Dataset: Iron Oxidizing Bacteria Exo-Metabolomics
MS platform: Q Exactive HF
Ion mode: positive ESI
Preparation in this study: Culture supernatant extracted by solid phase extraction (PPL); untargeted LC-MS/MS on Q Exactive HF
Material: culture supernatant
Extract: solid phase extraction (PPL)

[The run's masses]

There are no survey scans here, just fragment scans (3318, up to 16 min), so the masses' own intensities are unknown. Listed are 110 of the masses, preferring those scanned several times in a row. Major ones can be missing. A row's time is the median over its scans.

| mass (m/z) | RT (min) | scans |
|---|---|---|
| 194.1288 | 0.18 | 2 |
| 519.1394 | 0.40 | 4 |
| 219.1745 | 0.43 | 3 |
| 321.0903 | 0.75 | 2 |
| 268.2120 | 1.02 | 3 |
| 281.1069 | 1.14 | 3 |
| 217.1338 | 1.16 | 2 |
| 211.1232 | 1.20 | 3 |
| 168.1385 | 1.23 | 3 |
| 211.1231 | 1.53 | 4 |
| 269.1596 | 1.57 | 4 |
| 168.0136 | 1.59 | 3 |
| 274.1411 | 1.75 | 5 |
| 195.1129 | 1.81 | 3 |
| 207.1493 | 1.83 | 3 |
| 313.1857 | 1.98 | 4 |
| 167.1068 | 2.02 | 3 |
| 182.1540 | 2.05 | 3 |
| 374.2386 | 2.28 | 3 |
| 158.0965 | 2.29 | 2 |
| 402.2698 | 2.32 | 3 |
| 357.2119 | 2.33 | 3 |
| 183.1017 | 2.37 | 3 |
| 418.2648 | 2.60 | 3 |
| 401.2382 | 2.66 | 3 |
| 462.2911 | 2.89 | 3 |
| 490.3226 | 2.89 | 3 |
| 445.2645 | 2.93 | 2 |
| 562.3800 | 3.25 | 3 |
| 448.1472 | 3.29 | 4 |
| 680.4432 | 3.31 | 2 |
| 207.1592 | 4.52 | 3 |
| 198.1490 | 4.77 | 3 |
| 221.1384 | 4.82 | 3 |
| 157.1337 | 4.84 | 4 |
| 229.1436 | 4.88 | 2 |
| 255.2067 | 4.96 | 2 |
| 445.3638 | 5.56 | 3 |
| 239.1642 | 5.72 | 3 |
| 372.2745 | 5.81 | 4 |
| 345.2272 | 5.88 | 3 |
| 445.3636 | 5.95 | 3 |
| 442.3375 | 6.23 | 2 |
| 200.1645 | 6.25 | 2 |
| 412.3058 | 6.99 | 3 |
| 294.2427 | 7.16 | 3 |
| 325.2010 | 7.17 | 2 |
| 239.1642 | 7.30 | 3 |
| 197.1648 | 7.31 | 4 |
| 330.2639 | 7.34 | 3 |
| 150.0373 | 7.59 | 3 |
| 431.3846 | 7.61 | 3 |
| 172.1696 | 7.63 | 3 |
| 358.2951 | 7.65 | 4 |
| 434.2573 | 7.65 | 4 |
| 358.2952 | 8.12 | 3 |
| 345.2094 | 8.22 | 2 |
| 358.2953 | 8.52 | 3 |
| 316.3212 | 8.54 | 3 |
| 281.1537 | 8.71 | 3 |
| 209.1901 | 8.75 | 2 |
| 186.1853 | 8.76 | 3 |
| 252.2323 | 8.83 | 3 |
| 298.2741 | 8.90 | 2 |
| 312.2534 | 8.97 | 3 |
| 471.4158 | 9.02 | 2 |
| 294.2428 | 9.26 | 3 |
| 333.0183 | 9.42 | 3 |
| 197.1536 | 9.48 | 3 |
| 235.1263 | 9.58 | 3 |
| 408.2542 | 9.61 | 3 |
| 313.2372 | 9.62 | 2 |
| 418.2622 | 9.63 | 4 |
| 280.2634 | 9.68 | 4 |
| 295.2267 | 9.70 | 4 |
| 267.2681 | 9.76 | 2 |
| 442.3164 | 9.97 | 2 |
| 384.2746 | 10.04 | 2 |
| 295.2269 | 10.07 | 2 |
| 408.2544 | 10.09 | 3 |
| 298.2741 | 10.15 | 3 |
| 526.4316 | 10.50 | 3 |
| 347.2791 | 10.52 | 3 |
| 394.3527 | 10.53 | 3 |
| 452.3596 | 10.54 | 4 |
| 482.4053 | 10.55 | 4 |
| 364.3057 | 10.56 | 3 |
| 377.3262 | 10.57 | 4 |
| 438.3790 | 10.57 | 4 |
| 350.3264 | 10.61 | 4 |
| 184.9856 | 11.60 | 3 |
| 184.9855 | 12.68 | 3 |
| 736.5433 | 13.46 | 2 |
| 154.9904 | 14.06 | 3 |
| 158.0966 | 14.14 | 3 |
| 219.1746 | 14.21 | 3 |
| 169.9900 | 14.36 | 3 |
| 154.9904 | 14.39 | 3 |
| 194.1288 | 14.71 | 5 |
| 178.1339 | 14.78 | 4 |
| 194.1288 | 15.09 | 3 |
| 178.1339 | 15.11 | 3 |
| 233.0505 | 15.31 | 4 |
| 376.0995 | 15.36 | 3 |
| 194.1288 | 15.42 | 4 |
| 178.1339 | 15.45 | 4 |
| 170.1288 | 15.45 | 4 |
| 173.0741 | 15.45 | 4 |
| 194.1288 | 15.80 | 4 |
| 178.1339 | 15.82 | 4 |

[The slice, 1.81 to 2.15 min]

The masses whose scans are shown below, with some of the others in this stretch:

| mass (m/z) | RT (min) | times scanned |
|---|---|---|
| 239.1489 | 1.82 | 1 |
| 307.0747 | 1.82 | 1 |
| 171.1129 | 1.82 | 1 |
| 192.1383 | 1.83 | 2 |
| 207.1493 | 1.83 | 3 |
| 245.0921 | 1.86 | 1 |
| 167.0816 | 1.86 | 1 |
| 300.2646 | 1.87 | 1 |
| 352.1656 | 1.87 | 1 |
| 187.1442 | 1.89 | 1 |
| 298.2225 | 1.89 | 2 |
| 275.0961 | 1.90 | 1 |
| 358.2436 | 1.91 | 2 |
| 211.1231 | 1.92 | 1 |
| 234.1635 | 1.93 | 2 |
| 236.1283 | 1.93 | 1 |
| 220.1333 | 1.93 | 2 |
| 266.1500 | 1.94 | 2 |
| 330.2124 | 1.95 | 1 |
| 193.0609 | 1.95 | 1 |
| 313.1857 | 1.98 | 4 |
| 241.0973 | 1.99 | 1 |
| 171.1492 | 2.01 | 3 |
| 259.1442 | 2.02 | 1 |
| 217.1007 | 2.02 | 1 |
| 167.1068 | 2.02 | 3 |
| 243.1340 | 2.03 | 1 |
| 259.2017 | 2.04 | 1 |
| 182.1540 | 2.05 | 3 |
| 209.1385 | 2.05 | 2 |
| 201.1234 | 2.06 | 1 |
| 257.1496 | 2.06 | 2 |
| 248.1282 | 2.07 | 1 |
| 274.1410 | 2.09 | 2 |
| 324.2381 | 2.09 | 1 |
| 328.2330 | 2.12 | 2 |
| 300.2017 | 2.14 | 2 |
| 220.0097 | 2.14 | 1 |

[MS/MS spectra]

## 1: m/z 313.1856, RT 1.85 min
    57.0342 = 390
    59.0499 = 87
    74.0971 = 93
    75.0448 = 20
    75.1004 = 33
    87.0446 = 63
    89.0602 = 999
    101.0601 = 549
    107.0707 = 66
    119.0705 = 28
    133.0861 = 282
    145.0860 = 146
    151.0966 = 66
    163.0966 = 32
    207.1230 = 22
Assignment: Ion C13H29O8+, likely [M+H]+ of C13H28O8; structure open. (p = 1.00).
Peaks:
  151.0966 = C6H15O4+
  145.0860 = C7H13O3+
  133.0861 = C6H13O3+
  107.0707 = C4H11O3+
  101.0601 = C5H9O2+
  89.0602 = C4H9O2+
  87.0446 = C4H7O2+
  59.0499 = C3H7O+
  57.0342 = C3H5O+
Possible structures for C13H28O8 [M+H]+ (probability):
  OCCOCCOCCOCC(O)COCCOCCO (in silico) 0.13
  OCCOCCOCCOCC(CO)OCCOCCO 0.08
  OCCOCCOCC(COCCO)OCCOCCO 0.04
  pentaerythritol ethoxylate (3/4 EO/OH), OCCOCC(COCCO)(COCCO)COCCO 0.03
  not listed 0.72

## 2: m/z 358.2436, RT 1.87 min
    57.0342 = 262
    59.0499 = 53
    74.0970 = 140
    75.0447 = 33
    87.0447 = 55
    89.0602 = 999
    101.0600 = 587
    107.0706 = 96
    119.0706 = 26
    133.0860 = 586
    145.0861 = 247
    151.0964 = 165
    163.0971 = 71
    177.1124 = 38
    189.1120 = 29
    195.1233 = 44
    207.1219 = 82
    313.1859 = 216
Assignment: Ion C15H36NO8+, likely [M+NH4]+ of C15H32O8; structure open. (p = 0.83).
Peaks:
  313.1859 = C13H29O8+ (loss of C2H7N)
  195.1233 = C8H19O5+
  163.0971 = C7H15O4+
  151.0964 = C6H15O4+
  145.0861 = C7H13O3+
  133.0860 = C6H13O3+
  107.0706 = C4H11O3+
  101.0600 = C5H9O2+
  89.0602 = C4H9O2+
  87.0447 = C4H7O2+
  59.0499 = C3H7O+
  57.0342 = C3H5O+

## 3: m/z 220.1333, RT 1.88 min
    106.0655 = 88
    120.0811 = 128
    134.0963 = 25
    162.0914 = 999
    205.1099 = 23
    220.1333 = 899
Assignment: Ion C13H18NO2+, likely [M+H]+ of C13H17NO2; structure open. (p = 0.81).
Peaks:
  220.1333 = C13H18NO2+ precursor
  162.0914 = C10H12NO+ (loss of C3H6O)
  120.0811 = C8H10N+
  106.0655 = C7H8N+

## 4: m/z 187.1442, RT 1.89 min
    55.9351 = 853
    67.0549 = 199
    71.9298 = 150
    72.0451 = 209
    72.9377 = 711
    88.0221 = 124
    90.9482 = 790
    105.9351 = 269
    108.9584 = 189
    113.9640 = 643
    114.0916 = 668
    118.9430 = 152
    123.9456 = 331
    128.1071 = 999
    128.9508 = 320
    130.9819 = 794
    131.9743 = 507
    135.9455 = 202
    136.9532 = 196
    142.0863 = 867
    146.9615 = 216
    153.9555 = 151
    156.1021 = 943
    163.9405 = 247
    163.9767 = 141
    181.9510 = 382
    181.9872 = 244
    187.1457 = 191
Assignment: Ion C9H19N2O2+, likely [M+H]+ of C9H18N2O2; structure open. Some main peaks are unassigned, so the spectrum may be mixed.

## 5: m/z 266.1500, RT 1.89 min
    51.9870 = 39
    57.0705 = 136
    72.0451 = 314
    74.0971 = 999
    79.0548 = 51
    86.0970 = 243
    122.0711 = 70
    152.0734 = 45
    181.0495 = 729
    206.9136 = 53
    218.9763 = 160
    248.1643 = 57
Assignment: Small ions: 86.0970 C5H12N+, 79.0548 C6H7+, 74.0971 C4H12N+, 72.0451 C3H6NO+, 57.0705 C4H9+. No formula scored well. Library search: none.

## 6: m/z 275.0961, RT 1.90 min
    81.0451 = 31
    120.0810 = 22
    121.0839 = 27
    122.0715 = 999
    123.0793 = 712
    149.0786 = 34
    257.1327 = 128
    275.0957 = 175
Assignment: C13H15N4OS+ fits the precursor's mass; [M+H]+ of C13H14N4OS. Structure not assigned.
Peaks:
  275.0957 = C13H15N4OS+ precursor
  123.0793 = C6H9N3+•
  122.0715 = C6H8N3+

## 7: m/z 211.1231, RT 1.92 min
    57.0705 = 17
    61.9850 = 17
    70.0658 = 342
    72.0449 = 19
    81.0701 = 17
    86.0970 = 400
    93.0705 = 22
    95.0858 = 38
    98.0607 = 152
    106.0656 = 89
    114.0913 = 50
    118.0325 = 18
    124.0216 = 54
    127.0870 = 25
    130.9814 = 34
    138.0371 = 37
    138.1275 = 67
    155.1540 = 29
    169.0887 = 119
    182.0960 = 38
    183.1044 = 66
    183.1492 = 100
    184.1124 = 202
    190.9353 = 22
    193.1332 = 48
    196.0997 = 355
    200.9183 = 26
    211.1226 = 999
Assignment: Ion C14H15N2+, likely [M+H]+ of C14H14N2; structure open. (p = 0.90).
Peaks:
  211.1226 = C14H15N2+ precursor
  196.0997 = C13H12N2+•
  184.1124 = C13H14N+ (loss of HCN)
  183.1044 = C13H13N+•
  169.0887 = C12H11N+•
  106.0656 = C7H8N+
  95.0858 = C7H11+
  93.0705 = C7H9+
  81.0701 = C6H9+
  70.0658 = C4H8N+
  57.0705 = C4H9+
Possible structures for C14H14N2 [M+H]+ (probability):
  CN(c1ccccc1)c1ccc(C=N)cc1 (in silico) 0.10
  not listed 0.90

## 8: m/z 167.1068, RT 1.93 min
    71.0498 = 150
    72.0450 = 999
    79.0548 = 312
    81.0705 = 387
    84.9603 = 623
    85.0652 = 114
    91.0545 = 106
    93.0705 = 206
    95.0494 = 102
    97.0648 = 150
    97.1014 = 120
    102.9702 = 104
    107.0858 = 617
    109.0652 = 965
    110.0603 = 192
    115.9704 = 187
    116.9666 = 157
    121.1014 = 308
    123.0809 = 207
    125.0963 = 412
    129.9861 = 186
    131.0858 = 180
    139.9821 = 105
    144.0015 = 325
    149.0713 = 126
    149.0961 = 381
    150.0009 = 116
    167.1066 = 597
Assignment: The ion is C10H15O2+. (p = 0.99).
Peaks:
  167.1066 = C10H15O2+ precursor
  149.0961 = C10H13O+ (loss of H2O)
  131.0858 = C10H11+ (loss of 2 H2O)
  125.0963 = C8H13O+ (loss of C2H2O)
  123.0809 = C8H11O+ (loss of C2H4O)
  121.1014 = C9H13+ (loss of CH2O2)
  109.0652 = C7H9O+ (loss of C3H6O)
  107.0858 = C8H11+ (loss of C2H4O2)
  97.1014 = C7H13+ (loss of C3H2O2)
  97.0648 = C6H9O+ (loss of C4H6O)
  95.0494 = C6H7O+ (loss of C4H8O)
  93.0705 = C7H9+ (loss of C3H6O2)
  91.0545 = C7H7+ (loss of C3H8O2)
  85.0652 = C5H9O+ (loss of C5H6O)
  81.0705 = C6H9+ (loss of C4H6O2)
  79.0548 = C6H7+ (loss of C4H8O2)
  71.0498 = C4H7O+ (loss of C6H8O)

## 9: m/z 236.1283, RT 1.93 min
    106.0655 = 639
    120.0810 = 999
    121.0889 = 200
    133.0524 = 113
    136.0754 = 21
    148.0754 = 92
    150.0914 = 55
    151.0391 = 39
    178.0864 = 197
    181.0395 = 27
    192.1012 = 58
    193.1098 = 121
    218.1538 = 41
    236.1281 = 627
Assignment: Ion C13H18NO3+, likely [M+H]+ of C13H17NO3; structure open. (p = 0.86).
Peaks:
  236.1281 = C13H18NO3+ precursor
  193.1098 = C11H15NO2+•
  178.0864 = C10H12NO2+ (loss of C3H6O)
  150.0914 = C9H12NO+ (loss of C4H6O2)
  148.0754 = C9H10NO+ (loss of C4H8O2)
  133.0524 = C8H7NO+•
  121.0889 = C8H11N+•
  120.0810 = C8H10N+
  106.0655 = C7H8N+

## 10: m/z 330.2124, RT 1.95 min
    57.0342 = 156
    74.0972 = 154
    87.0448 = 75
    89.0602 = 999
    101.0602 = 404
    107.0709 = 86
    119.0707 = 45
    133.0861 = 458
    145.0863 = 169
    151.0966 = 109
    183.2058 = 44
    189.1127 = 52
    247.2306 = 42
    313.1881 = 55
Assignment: Comes out with scan 1, and together they fit one molecule, C13H28O8, as [M+H]+ there and [M+NH4]+ here. So this ion is probably C13H32NO8+.
Peaks:
  151.0966 = C6H15O4+
  145.0863 = C7H13O3+
  133.0861 = C6H13O3+
  119.0707 = C5H11O3+
  107.0709 = C4H11O3+
  101.0602 = C5H9O2+
  89.0602 = C4H9O2+
  87.0448 = C4H7O2+
  57.0342 = C3H5O+
Possible structures for C13H28O8 [M+NH4]+ (probability):
  OCCOCCOCCOCC(O)COCCOCCO (in silico) 0.16
  OCCOCCOCCOCC(CO)OCCOCCO 0.04
  pentaerythritol ethoxylate (3/4 EO/OH), OCCOCC(COCCO)(COCCO)COCCO 0.03
  not listed 0.77

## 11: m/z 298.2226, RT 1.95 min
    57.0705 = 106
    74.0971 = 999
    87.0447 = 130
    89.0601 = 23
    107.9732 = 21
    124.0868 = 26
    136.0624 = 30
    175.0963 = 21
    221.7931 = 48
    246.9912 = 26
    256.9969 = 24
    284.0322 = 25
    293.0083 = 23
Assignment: Best ion formula, uncertain: C13H32NO6+. This spectrum alone may not be enough to confirm it. (p = 0.68).
Peaks:
  87.0447 = C4H7O2+
  57.0705 = C4H9+

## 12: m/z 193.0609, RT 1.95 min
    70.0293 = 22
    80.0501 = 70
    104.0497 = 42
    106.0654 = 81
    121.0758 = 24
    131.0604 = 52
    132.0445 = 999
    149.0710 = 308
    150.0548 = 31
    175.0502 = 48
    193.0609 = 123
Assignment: The ion is C9H9N2O3+. (p = 0.98).
Peaks:
  193.0609 = C9H9N2O3+ precursor
  175.0502 = C9H7N2O2+ (loss of H2O)
  149.0710 = C8H9N2O+ (loss of CO2)
  132.0445 = C8H6NO+ (loss of CH3NO2)
  131.0604 = C8H7N2+ (loss of CH2O3)
  106.0654 = C7H8N+ (loss of C2HNO3)
  104.0497 = C7H6N+ (loss of C2H3NO3)
  80.0501 = C5H6N+

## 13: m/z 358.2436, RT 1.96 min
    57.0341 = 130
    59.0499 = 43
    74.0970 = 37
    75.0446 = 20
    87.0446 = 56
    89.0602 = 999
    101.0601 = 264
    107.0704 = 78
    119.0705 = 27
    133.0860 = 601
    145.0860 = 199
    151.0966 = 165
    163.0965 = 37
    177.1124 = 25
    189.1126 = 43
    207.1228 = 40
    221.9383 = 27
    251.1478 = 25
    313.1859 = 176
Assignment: Ion C15H36NO8+, likely [M+NH4]+ of C15H32O8; structure open. (p = 0.83).
Peaks:
  313.1859 = C13H29O8+ (loss of C2H7N)
  189.1126 = C9H17O4+
  151.0966 = C6H15O4+
  145.0860 = C7H13O3+
  133.0860 = C6H13O3+
  107.0704 = C4H11O3+
  101.0601 = C5H9O2+
  89.0602 = C4H9O2+
  87.0446 = C4H7O2+
  59.0499 = C3H7O+
  57.0341 = C3H5O+

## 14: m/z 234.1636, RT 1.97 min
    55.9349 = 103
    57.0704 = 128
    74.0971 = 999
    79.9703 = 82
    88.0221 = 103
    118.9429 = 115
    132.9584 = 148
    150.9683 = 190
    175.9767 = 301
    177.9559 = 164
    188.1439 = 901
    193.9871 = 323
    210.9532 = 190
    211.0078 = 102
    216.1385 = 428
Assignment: Small ions: 74.0971 C4H12N+, 57.0704 C4H9+. No formula scored well. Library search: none.

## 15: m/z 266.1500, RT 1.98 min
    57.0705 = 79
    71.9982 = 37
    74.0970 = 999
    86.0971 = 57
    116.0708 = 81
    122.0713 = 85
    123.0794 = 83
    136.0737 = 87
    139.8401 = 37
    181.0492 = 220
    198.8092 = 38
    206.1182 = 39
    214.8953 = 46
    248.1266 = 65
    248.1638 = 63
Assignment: Ranked ion formulas (unconfirmed): C13H20N3O3+ 0.89. The first would be C13H19N3O3 as [M+H]+. If C13H20N3O3+: peaks explained: 122.0713 C6H8N3+, 116.0708 C5H10NO2+, 86.0971 C5H12N+, 74.0970 C4H12N+, 57.0705 C4H9+. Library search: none.

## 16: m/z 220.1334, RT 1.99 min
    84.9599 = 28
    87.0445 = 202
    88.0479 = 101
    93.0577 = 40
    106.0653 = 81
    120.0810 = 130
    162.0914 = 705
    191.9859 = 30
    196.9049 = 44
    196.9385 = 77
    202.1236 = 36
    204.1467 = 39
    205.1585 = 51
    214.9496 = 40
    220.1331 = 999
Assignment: Ion C13H18NO2+, likely [M+H]+ of C13H17NO2; structure open. (p = 0.71).
Peaks:
  220.1331 = C13H18NO2+ precursor
  202.1236 = C13H16NO+ (loss of H2O)
  162.0914 = C10H12NO+ (loss of C3H6O)
  120.0810 = C8H10N+
  106.0653 = C7H8N+
  87.0445 = C4H7O2+

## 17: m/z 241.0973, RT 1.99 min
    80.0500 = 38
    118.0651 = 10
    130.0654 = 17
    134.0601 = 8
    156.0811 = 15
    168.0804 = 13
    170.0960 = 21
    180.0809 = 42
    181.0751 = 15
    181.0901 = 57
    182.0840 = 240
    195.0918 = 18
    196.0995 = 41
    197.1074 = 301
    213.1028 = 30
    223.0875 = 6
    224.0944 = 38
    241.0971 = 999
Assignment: The ion is C14H13N2O2+. (p = 0.99).
Peaks:
  241.0971 = C14H13N2O2+ precursor
  224.0944 = C14H12N2O+•
  213.1028 = C13H13N2O+ (loss of CO)
  197.1074 = C13H13N2+ (loss of CO2)
  196.0995 = C13H12N2+•
  195.0918 = C13H11N2+ (loss of CH2O2)
  182.0840 = C12H10N2+•
  181.0901 = C13H11N+•
  180.0809 = C13H10N+ (loss of CH3NO2)
  170.0960 = C12H12N+ (loss of C2HNO2)
  168.0804 = C12H10N+ (loss of C2H3NO2)
  156.0811 = C11H10N+ (loss of C3H3NO2)
  130.0654 = C9H8N+
  80.0500 = C5H6N+

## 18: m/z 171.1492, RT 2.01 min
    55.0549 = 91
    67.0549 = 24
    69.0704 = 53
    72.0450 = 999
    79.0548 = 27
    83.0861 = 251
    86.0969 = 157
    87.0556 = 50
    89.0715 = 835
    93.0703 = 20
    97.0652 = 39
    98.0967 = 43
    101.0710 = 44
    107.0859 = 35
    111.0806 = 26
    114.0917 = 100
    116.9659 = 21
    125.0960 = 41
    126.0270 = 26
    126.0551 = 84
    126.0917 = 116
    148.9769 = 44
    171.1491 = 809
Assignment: Ion C9H19N2O+, likely [M+H]+ of C9H18N2O; structure open. (p = 0.92).
Peaks:
  171.1491 = C9H19N2O+ precursor
  126.0917 = C7H12NO+ (loss of C2H7N)
  125.0960 = C8H13O+ (loss of CH6N2)
  114.0917 = C6H12NO+ (loss of C3H7N)
  101.0710 = C4H9N2O+ (loss of C5H10)
  98.0967 = C6H12N+ (loss of C3H7NO)
  89.0715 = C3H9N2O+ (loss of C6H10)
  87.0556 = C3H7N2O+ (loss of C6H12)
  86.0969 = C5H12N+ (loss of C4H7NO)
  83.0861 = C6H11+ (loss of C3H8N2O)
  72.0450 = C3H6NO+ (loss of C6H13N)
  69.0704 = C5H9+
  55.0549 = C4H7+
Possible structures for C9H18N2O [M+H]+ (probability):
  3-Cyclohexyl-1,1-dimethylurea, CN(C)C(=O)NC1CCCCC1 0.29
  not listed 0.71

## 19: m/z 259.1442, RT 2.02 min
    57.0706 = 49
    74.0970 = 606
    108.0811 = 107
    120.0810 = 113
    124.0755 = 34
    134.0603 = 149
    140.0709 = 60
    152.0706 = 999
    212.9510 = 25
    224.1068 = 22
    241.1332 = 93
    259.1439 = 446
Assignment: Ion C15H19N2O2+, likely [M+H]+ of C15H18N2O2; structure open. (p = 0.95).
Peaks:
  259.1439 = C15H19N2O2+ precursor
  152.0706 = C8H10NO2+
  140.0709 = C7H10NO2+
  134.0603 = C8H8NO+
  120.0810 = C8H10N+
  108.0811 = C7H10N+
  74.0970 = C4H12N+
  57.0706 = C4H9+

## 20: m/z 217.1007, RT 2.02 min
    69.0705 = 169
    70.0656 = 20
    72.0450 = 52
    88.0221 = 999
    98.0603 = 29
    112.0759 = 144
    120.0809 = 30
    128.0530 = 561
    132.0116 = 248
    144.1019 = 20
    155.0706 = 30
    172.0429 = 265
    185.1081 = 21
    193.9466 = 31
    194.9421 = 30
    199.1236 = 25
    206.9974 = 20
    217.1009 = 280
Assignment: Ion C9H17N2O2S+, likely [M+H]+ of C9H16N2O2S; structure open. (p = 0.72).
Peaks:
  217.1009 = C9H17N2O2S+ precursor
  172.0429 = C7H10NO2S+ (loss of C2H7N)
  132.0116 = C4H6NO2S+ (loss of C5H11N)
  128.0530 = C6H10NS+ (loss of C3H7NO2)
  112.0759 = C6H10NO+
  88.0221 = C3H6NS+
  72.0450 = C3H6NO+
  69.0705 = C5H9+

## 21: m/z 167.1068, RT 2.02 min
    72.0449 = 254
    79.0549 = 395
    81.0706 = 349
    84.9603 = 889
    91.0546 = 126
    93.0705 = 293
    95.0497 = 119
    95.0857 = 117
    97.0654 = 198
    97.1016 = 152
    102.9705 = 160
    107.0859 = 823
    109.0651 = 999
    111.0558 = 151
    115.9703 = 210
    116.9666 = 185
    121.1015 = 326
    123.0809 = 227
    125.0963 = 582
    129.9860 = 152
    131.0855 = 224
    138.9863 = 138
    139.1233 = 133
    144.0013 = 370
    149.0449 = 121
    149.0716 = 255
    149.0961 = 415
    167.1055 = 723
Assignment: Precursor loses H2O to 149.0961, C2H2O to 125.0963, CH2O2 to 121.1015, C2H4O2 to 107.0859. Small ions: 149.0961 C10H13O+, 125.0963 C8H13O+, 123.0809 C8H11O+, 121.1015 C9H13+, 111.0558 C5H7N2O+, 109.0651 C7H9O+, 107.0859 C8H11+, 97.1016 C7H13+, 97.0654 C6H9O+, 95.0857 C7H11+, 95.0497 C6H7O+, 93.0705 C7H9+, 91.0546 C7H7+, 81.0706 C6H9+, 79.0549 C6H7+. No formula scored well. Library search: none.

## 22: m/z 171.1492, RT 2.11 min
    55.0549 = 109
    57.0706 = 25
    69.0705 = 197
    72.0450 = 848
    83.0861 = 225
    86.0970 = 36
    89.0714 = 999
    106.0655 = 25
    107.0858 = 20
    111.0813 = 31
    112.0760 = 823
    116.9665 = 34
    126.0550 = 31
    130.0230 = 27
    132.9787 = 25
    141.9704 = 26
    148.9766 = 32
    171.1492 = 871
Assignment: [M+H]+ of C9H18N2O; a weak lead is 3-Cyclohexyl-1,1-dimethylurea, CN(C)C(=O)NC1CCCCC1 or something close to it. (p = 0.54).
Peaks:
  171.1492 = C9H19N2O+ precursor
  112.0760 = C6H10NO+ (loss of C3H9N)
  89.0714 = C3H9N2O+ (loss of C6H10)
  83.0861 = C6H11+ (loss of C3H8N2O)
  72.0450 = C3H6NO+ (loss of C6H13N)
  69.0705 = C5H9+
  55.0549 = C4H7+
Possible structures for C9H18N2O [M+H]+ (probability):
  3-Cyclohexyl-1,1-dimethylurea, CN(C)C(=O)NC1CCCCC1 0.31
  not listed 0.69

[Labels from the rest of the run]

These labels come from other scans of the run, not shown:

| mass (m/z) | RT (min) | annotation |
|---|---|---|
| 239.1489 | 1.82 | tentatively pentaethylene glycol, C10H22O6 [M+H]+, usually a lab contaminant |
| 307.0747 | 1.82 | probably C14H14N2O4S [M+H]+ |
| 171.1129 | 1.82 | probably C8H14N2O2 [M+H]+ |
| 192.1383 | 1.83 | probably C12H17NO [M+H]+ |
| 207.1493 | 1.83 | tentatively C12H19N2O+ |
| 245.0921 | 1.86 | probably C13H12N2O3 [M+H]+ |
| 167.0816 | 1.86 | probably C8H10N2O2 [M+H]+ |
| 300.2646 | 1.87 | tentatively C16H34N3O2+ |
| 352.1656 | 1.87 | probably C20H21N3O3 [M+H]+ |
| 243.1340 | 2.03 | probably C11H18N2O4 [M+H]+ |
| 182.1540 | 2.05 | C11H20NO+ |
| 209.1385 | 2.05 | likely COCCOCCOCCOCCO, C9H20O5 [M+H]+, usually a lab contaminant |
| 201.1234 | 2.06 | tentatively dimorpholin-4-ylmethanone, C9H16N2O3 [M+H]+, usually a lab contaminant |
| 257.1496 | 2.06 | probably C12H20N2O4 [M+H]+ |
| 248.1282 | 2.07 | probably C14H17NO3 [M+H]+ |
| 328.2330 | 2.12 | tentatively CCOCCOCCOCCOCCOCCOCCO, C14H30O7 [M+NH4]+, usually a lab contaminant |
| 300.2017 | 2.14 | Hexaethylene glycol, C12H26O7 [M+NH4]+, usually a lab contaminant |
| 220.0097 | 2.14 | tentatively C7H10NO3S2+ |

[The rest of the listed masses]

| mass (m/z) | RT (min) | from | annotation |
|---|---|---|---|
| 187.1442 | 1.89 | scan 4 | probably C9H18N2O2 [M+H]+ (the spectrum may be mixed) |
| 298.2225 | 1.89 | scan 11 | tentatively C13H32NO6+ |
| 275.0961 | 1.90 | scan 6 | probably C13H14N4OS [M+H]+ |
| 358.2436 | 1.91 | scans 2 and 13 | probably C15H32O8 [M+NH4]+, in a PEG-type series, so probably a contaminant |
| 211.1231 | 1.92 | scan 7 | probably C14H14N2 [M+H]+ |
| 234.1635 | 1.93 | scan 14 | unlabelled |
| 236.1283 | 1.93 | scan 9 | probably C13H17NO3 [M+H]+ |
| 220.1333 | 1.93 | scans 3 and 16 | probably C13H17NO2 [M+H]+ |
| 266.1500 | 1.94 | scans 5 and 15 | unlabelled |
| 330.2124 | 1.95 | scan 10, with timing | probably [M+NH4]+ of the molecule that gives 313.1857 (C13H28O8), in a PEG-type series, so probably a contaminant |
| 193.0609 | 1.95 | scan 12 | C9H9N2O3+ |
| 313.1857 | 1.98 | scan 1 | probably C13H28O8 [M+H]+, in a PEG-type series, so probably a contaminant |
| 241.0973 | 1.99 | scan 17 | C14H13N2O2+ |
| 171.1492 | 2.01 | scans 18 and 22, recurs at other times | tentatively 3-Cyclohexyl-1,1-dimethylurea or an isomer, C9H18N2O [M+H]+ (perhaps background, or a peak's tail) |
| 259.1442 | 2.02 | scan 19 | probably C15H18N2O2 [M+H]+ |
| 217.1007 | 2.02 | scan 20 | probably C9H16N2O2S [M+H]+ |
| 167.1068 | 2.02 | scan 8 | C10H15O2+ |
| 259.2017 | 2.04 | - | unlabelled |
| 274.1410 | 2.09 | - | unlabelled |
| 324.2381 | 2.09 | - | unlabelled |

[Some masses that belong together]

- At 1.98 min, 2 masses probably come from one molecule, C13H28O8, in a PEG-type series, so probably a contaminant: 313.1857 [M+H]+ and 330.2124 [M+NH4]+.